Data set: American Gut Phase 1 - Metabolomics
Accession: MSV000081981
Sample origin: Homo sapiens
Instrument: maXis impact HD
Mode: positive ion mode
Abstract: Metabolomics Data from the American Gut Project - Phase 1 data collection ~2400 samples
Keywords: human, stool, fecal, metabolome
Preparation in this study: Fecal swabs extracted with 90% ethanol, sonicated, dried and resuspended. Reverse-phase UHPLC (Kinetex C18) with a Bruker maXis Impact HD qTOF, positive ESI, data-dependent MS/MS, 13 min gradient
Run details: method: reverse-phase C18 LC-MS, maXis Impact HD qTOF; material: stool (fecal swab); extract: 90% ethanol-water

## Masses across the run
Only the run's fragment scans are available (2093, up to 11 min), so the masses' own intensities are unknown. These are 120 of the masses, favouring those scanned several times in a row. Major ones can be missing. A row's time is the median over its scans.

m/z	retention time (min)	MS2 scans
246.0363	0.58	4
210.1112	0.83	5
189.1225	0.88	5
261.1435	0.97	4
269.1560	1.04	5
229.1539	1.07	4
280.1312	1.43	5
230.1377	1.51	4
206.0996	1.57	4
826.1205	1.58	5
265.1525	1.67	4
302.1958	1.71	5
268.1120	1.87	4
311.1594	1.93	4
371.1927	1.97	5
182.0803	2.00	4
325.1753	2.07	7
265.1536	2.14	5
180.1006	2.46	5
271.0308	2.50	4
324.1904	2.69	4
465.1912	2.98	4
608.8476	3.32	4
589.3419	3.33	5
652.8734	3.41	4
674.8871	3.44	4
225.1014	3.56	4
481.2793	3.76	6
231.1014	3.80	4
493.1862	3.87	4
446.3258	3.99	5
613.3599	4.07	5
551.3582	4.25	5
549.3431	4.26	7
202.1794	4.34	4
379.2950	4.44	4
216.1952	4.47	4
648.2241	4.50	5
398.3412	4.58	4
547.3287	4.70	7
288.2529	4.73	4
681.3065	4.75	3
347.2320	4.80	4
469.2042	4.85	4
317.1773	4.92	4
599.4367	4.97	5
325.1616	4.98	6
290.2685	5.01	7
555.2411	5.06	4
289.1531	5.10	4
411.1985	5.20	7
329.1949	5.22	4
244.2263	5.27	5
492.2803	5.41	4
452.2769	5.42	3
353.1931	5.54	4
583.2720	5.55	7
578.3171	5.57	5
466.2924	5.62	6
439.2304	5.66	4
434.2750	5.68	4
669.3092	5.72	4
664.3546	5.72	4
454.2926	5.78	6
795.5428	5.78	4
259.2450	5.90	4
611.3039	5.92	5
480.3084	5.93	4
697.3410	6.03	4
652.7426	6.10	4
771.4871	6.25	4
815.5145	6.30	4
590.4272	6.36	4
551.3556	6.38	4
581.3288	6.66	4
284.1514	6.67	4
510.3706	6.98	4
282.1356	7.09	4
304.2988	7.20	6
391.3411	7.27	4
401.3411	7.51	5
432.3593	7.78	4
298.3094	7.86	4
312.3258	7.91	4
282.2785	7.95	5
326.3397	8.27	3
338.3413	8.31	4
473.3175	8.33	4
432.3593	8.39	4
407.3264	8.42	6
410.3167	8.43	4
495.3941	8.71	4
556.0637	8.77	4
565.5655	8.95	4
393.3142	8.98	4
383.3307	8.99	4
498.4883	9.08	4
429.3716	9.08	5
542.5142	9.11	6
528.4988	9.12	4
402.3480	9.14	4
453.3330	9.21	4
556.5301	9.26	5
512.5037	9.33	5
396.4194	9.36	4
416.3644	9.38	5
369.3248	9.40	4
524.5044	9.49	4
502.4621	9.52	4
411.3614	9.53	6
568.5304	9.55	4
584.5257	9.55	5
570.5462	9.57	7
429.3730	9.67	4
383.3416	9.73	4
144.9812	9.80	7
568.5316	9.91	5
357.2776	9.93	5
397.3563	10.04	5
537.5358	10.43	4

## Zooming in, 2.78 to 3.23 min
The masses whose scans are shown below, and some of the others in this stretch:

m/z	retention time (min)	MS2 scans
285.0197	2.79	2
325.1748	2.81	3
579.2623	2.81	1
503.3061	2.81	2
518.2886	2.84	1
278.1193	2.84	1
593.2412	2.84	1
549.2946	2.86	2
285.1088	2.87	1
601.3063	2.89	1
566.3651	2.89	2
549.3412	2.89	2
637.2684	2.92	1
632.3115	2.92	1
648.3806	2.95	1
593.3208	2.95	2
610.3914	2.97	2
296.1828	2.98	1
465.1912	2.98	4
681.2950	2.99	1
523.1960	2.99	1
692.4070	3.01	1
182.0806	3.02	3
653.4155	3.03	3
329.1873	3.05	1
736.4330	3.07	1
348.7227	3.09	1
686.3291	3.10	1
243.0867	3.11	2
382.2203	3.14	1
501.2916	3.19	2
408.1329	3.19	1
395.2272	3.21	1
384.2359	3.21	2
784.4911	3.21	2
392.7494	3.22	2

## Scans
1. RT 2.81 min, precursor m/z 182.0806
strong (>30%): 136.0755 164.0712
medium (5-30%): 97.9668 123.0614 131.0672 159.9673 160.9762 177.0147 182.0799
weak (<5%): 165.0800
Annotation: Ion formula C9H12NO3+; adduct and structure open. A better scan would help confirm this.

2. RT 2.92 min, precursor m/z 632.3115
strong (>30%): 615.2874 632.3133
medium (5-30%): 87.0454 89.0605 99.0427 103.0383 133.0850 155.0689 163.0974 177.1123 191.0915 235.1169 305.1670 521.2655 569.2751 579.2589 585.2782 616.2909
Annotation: Low-mass fragments fit 103.0383 C4H7O3+, 89.0605 C4H9O2+. Commonly read as 89.0605 (polyethylene glycol unit), though other structures fit. Ranked ion formulas (unconfirmed): C32H46N3O10+ 0.10. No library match.

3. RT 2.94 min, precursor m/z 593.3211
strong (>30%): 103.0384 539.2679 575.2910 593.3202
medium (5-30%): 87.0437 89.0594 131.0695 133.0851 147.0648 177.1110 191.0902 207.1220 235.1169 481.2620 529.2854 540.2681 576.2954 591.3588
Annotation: Low-mass fragments fit 103.0384 C4H7O3+, 89.0594 C4H9O2+, 87.0437 C4H7O2+. Commonly read as 89.0594 (polyethylene glycol unit), though other structures fit. Ranked ion formulas (unconfirmed): C31H49N2O7S+ 0.10. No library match.

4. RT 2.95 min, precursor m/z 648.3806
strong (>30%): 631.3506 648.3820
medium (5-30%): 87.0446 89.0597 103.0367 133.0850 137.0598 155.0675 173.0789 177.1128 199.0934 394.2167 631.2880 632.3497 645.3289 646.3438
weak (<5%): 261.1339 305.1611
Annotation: Ion formula C28H58NO15+; adduct and structure open.
Annotated peaks:
  648.3820: precursor
  632.3497: C27H54NO15+
  631.3506: C28H55O15+
  173.0789: C8H13O4+
  137.0598: C8H9O2+
  133.0850: C6H13O3+
  89.0597: C4H9O2+
  87.0446: C4H7O2+

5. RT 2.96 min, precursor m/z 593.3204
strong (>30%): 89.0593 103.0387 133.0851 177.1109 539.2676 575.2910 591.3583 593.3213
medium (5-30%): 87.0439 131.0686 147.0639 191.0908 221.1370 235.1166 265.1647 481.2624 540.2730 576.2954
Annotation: Low-mass fragments fit 103.0387 C4H7O3+, 89.0593 C4H9O2+, 87.0439 C4H7O2+. Commonly read as 89.0593 (polyethylene glycol unit), though other structures fit. No formula scored well. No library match.

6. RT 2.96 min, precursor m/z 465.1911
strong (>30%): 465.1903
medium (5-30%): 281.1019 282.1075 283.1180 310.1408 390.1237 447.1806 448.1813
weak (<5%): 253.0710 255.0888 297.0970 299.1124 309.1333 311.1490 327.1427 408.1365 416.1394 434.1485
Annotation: Ion formula probably C20H29N6O5S+.
Annotated peaks:
  465.1903: precursor
  447.1806: C20H27N6O4S+
  434.1485: C19H24N5O5S+
  416.1394: C19H22N5O4S+
  282.1075: C12H16N3O5+

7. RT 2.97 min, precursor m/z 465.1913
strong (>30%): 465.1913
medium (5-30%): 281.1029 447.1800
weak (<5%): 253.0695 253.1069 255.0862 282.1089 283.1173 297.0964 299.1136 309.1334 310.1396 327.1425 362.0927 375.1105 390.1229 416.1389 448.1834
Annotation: Ion formula probably C20H29N6O5S+.
Annotated peaks:
  465.1913: precursor
  447.1800: C20H27N6O4S+
  416.1389: C19H22N5O4S+
  390.1229: C17H20N5O4S+
  375.1105: C17H19N4O4S+

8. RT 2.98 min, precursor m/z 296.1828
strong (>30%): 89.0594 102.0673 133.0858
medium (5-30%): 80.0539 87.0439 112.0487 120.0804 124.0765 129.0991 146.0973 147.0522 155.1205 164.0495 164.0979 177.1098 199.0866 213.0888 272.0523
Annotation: Low-mass fragments fit 120.0804 C8H10N+, 89.0594 C4H9O2+, 87.0439 C4H7O2+. Commonly read as 89.0594 (polyethylene glycol unit), though other structures fit. Ranked ion formulas (unconfirmed): C16H26NO4+ 0.23. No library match.

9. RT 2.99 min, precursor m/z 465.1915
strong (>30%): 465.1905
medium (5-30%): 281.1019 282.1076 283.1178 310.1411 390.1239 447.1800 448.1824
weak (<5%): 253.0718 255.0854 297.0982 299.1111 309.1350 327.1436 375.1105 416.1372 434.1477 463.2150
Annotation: Ion formula probably C20H29N6O5S+.
Annotated peaks:
  465.1905: precursor
  447.1800: C20H27N6O4S+
  434.1477: C19H24N5O5S+
  416.1372: C19H22N5O4S+
  375.1105: C17H19N4O4S+
  282.1076: C12H16N3O5+

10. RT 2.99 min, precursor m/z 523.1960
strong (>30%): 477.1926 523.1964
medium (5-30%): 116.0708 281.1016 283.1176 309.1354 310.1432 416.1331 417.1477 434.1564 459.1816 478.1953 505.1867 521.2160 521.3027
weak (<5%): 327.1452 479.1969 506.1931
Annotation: Neutral losses: H2O to 505.1867, CH2O2 + H2O to 459.1816. Low-mass fragments fit 116.0708 C5H10NO2+. Ranked ion formulas (unconfirmed): C30H27N4O5+ 0.22. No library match.

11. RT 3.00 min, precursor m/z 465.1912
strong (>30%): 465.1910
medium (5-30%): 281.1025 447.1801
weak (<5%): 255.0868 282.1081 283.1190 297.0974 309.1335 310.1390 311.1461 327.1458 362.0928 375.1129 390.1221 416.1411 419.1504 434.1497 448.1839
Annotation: Ion formula probably C20H29N6O5S+.
Annotated peaks:
  465.1910: precursor
  447.1801: C20H27N6O4S+
  434.1497: C19H24N5O5S+
  419.1504: C18H23N6O4S+
  390.1221: C17H20N5O4S+

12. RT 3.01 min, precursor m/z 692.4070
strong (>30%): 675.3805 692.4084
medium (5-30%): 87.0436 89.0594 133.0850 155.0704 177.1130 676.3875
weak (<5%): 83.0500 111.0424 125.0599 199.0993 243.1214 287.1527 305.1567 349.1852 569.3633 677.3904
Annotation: Ion formula C30H62NO16+; adduct and structure open.
Annotated peaks:
  692.4084: precursor
  675.3805: C30H59O16+
  349.1852: C16H29O8+
  305.1567: C14H25O7+
  243.1214: C12H19O5+
  155.0704: C8H11O3+
  133.0850: C6H13O3+
  125.0599: C7H9O2+
  111.0424: C6H7O2+
  89.0594: C4H9O2+
  87.0436: C4H7O2+
  83.0500: C5H7O+

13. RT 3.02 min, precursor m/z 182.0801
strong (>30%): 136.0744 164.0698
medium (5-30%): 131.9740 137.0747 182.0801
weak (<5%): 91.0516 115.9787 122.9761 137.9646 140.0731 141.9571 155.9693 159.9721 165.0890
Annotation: Likely formula C9H11NO3 ([M+H]+, ion C9H12NO3+).
Annotated peaks:
  182.0801: precursor
  164.0698: C9H10NO2+
  136.0744: C8H10NO+
Candidates for C9H11NO3 [M+H]+, with the chance of each:
  Tyrosine, NC(Cc1ccc(O)cc1)C(=O)O, p=0.13
  none of these, p=0.87

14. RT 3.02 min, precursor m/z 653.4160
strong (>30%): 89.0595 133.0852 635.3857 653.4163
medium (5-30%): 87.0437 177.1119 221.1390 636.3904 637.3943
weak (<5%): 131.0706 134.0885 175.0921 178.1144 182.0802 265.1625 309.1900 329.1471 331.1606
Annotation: Low-mass fragments fit 89.0595 C4H9O2+, 87.0437 C4H7O2+. Commonly read as 89.0595 (polyethylene glycol unit), though other structures fit. No formula scored well. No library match.

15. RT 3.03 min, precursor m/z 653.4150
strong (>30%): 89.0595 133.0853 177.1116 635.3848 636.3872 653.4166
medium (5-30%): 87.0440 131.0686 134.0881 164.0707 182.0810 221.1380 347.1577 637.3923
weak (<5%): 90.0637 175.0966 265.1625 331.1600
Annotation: Low-mass fragments fit 89.0595 C4H9O2+, 87.0440 C4H7O2+. Commonly read as 89.0595 (polyethylene glycol unit), though other structures fit. Ranked ion formulas (unconfirmed): C31H61N2O12+ 0.09. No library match.

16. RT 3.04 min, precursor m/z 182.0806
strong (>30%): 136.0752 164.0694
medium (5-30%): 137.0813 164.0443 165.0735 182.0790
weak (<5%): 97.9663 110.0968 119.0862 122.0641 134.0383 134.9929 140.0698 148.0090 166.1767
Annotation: Likely formula C9H11NO3 ([M+H]+, ion C9H12NO3+).
Annotated peaks:
  182.0790: precursor
  164.0694: C9H10NO2+
  136.0752: C8H10NO+

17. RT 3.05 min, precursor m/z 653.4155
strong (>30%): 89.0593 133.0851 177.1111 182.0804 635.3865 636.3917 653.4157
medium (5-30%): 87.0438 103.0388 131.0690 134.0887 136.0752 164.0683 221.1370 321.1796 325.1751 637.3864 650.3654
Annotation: Low-mass fragments fit 103.0388 C4H7O3+, 89.0593 C4H9O2+, 87.0438 C4H7O2+. Commonly read as 89.0593 (polyethylene glycol unit), though other structures fit. Ranked ion formulas (unconfirmed): C31H61N2O12+ 0.10. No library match.

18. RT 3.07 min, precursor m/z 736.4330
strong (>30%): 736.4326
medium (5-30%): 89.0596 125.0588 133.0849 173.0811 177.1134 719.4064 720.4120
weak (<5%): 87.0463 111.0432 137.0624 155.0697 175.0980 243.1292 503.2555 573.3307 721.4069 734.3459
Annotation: Ion formula probably C32H66NO17+.
Annotated peaks:
  736.4326: precursor
  719.4064: C32H63O17+
  173.0811: C8H13O4+
  155.0697: C8H11O3+
  133.0849: C6H13O3+
  125.0588: C7H9O2+
  111.0432: C6H7O2+
  89.0596: C4H9O2+

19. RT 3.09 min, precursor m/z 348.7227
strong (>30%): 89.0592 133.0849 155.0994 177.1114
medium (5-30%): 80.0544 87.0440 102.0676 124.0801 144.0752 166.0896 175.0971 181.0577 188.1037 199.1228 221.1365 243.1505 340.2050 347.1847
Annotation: Low-mass fragments fit 144.0752 C5H10N3O2+, 89.0592 C4H9O2+, 87.0440 C4H7O2+. Commonly read as 89.0592 (polyethylene glycol unit), though other structures fit. No formula scored well. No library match.

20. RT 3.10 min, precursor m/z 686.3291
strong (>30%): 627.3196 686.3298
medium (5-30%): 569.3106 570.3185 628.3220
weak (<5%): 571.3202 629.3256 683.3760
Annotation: Ranked ion formulas (unconfirmed): C33H53NO12P+ 0.15. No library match.

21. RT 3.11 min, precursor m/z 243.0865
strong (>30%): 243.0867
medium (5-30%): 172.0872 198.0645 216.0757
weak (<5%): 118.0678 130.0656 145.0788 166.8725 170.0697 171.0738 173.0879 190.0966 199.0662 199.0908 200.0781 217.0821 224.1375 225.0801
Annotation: [M+H]+, C12H10N4O2, Cc1cc2nc3[nH]c(=O)[nH]c(=O)c3nc2cc1C, lumichrome [level 2].
Annotated peaks:
  243.0867: precursor
  216.0757: C11H10N3O2+
  198.0645: C11H8N3O+
  172.0872: C10H10N3+
  170.0697: C10H8N3+
  130.0656: C9H8N+

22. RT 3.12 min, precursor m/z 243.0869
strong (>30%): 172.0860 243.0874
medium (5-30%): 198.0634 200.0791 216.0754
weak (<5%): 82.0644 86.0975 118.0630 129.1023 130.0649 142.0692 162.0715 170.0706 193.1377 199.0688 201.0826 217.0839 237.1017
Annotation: [M+H]+ of C12H10N4O2, probably lumichrome, Cc1cc2nc3[nH]c(=O)[nH]c(=O)c3nc2cc1C. Likely class: Pteridines and derivatives. A better scan would help confirm this.
Annotated peaks:
  243.0874: precursor
  216.0754: C11H10N3O2+
  200.0791: C11H10N3O+
  172.0860: C10H10N3+
  170.0706: C10H8N3+
  130.0649: C9H8N+
Candidates for C12H10N4O2 [M+H]+, with the chance of each:
  lumichrome, Cc1cc2nc3[nH]c(=O)[nH]c(=O)c3nc2cc1C, p=0.83
  none of these, p=0.17

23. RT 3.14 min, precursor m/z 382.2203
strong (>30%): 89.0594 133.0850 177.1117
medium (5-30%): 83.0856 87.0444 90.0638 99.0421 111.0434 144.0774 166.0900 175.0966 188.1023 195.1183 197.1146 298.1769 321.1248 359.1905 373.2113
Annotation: Ion formula C20H32NO6+; adduct and structure open. A better scan would help confirm this.
Annotated peaks:
  298.1769: C19H24NO2+
  197.1146: C11H17O3+
  177.1117: C8H17O4+
  175.0966: C8H15O4+
  133.0850: C6H13O3+
  111.0434: C6H7O2+
  89.0594: C4H9O2+
  87.0444: C4H7O2+
  83.0856: C6H11+

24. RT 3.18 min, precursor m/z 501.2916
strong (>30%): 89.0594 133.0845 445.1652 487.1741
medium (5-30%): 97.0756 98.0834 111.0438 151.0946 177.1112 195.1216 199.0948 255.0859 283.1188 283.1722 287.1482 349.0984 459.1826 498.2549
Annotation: Ion formula probably C22H45O12+. A better scan would help confirm this.

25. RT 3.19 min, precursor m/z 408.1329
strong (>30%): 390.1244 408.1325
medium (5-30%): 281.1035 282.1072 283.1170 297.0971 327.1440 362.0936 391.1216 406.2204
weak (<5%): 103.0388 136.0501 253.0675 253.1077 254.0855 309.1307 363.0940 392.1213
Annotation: Level 4: C15H15F2N9O3 | [M+H]+.
Annotated peaks:
  408.1325: precursor
  390.1244: C15H14F2N9O2+
  327.1440: C15H16FN8+
  103.0388: C4H7O3+

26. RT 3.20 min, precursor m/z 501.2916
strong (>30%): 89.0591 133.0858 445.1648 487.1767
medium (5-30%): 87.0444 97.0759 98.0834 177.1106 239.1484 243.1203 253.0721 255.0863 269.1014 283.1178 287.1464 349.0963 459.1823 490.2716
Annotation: Ion formula probably C22H45O12+. A better scan would help confirm this.

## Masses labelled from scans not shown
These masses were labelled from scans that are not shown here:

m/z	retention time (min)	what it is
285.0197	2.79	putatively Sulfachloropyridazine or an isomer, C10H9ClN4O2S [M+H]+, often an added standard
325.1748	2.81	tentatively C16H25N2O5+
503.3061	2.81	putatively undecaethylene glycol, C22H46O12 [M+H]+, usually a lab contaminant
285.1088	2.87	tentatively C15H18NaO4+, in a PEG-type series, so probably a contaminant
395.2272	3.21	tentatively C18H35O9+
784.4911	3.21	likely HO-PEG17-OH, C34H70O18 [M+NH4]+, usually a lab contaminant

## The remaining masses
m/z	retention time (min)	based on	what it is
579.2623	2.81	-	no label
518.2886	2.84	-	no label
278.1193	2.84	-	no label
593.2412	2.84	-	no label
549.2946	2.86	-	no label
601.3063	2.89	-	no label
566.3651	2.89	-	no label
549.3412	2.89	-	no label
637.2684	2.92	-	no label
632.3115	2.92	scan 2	no label
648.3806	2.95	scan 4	C28H58NO15+
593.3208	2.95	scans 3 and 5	no label
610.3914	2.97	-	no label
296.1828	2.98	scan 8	no label
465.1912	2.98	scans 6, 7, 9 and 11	tentatively C20H29N6O5S+
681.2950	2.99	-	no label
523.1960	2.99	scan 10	no label
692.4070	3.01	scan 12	C30H62NO16+
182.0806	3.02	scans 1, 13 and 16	probably C9H11NO3 [M+H]+
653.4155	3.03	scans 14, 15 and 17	no label
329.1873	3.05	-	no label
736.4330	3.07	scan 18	tentatively C32H66NO17+
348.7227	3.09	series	probably an ethoxylated polymer, in a series 44.026 Da apart in neutral mass
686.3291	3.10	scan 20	no label
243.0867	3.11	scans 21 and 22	putatively lumichrome, C12H10N4O2 [M+H]+
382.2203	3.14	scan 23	probably C20H32NO6+
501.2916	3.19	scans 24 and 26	tentatively C22H45O12+, in a PEG-type series, so probably a contaminant
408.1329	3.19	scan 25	probably C15H15F2N9O3 [M+H]+
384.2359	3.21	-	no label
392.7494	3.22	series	probably an ethoxylated polymer, in a series 44.026 Da apart in neutral mass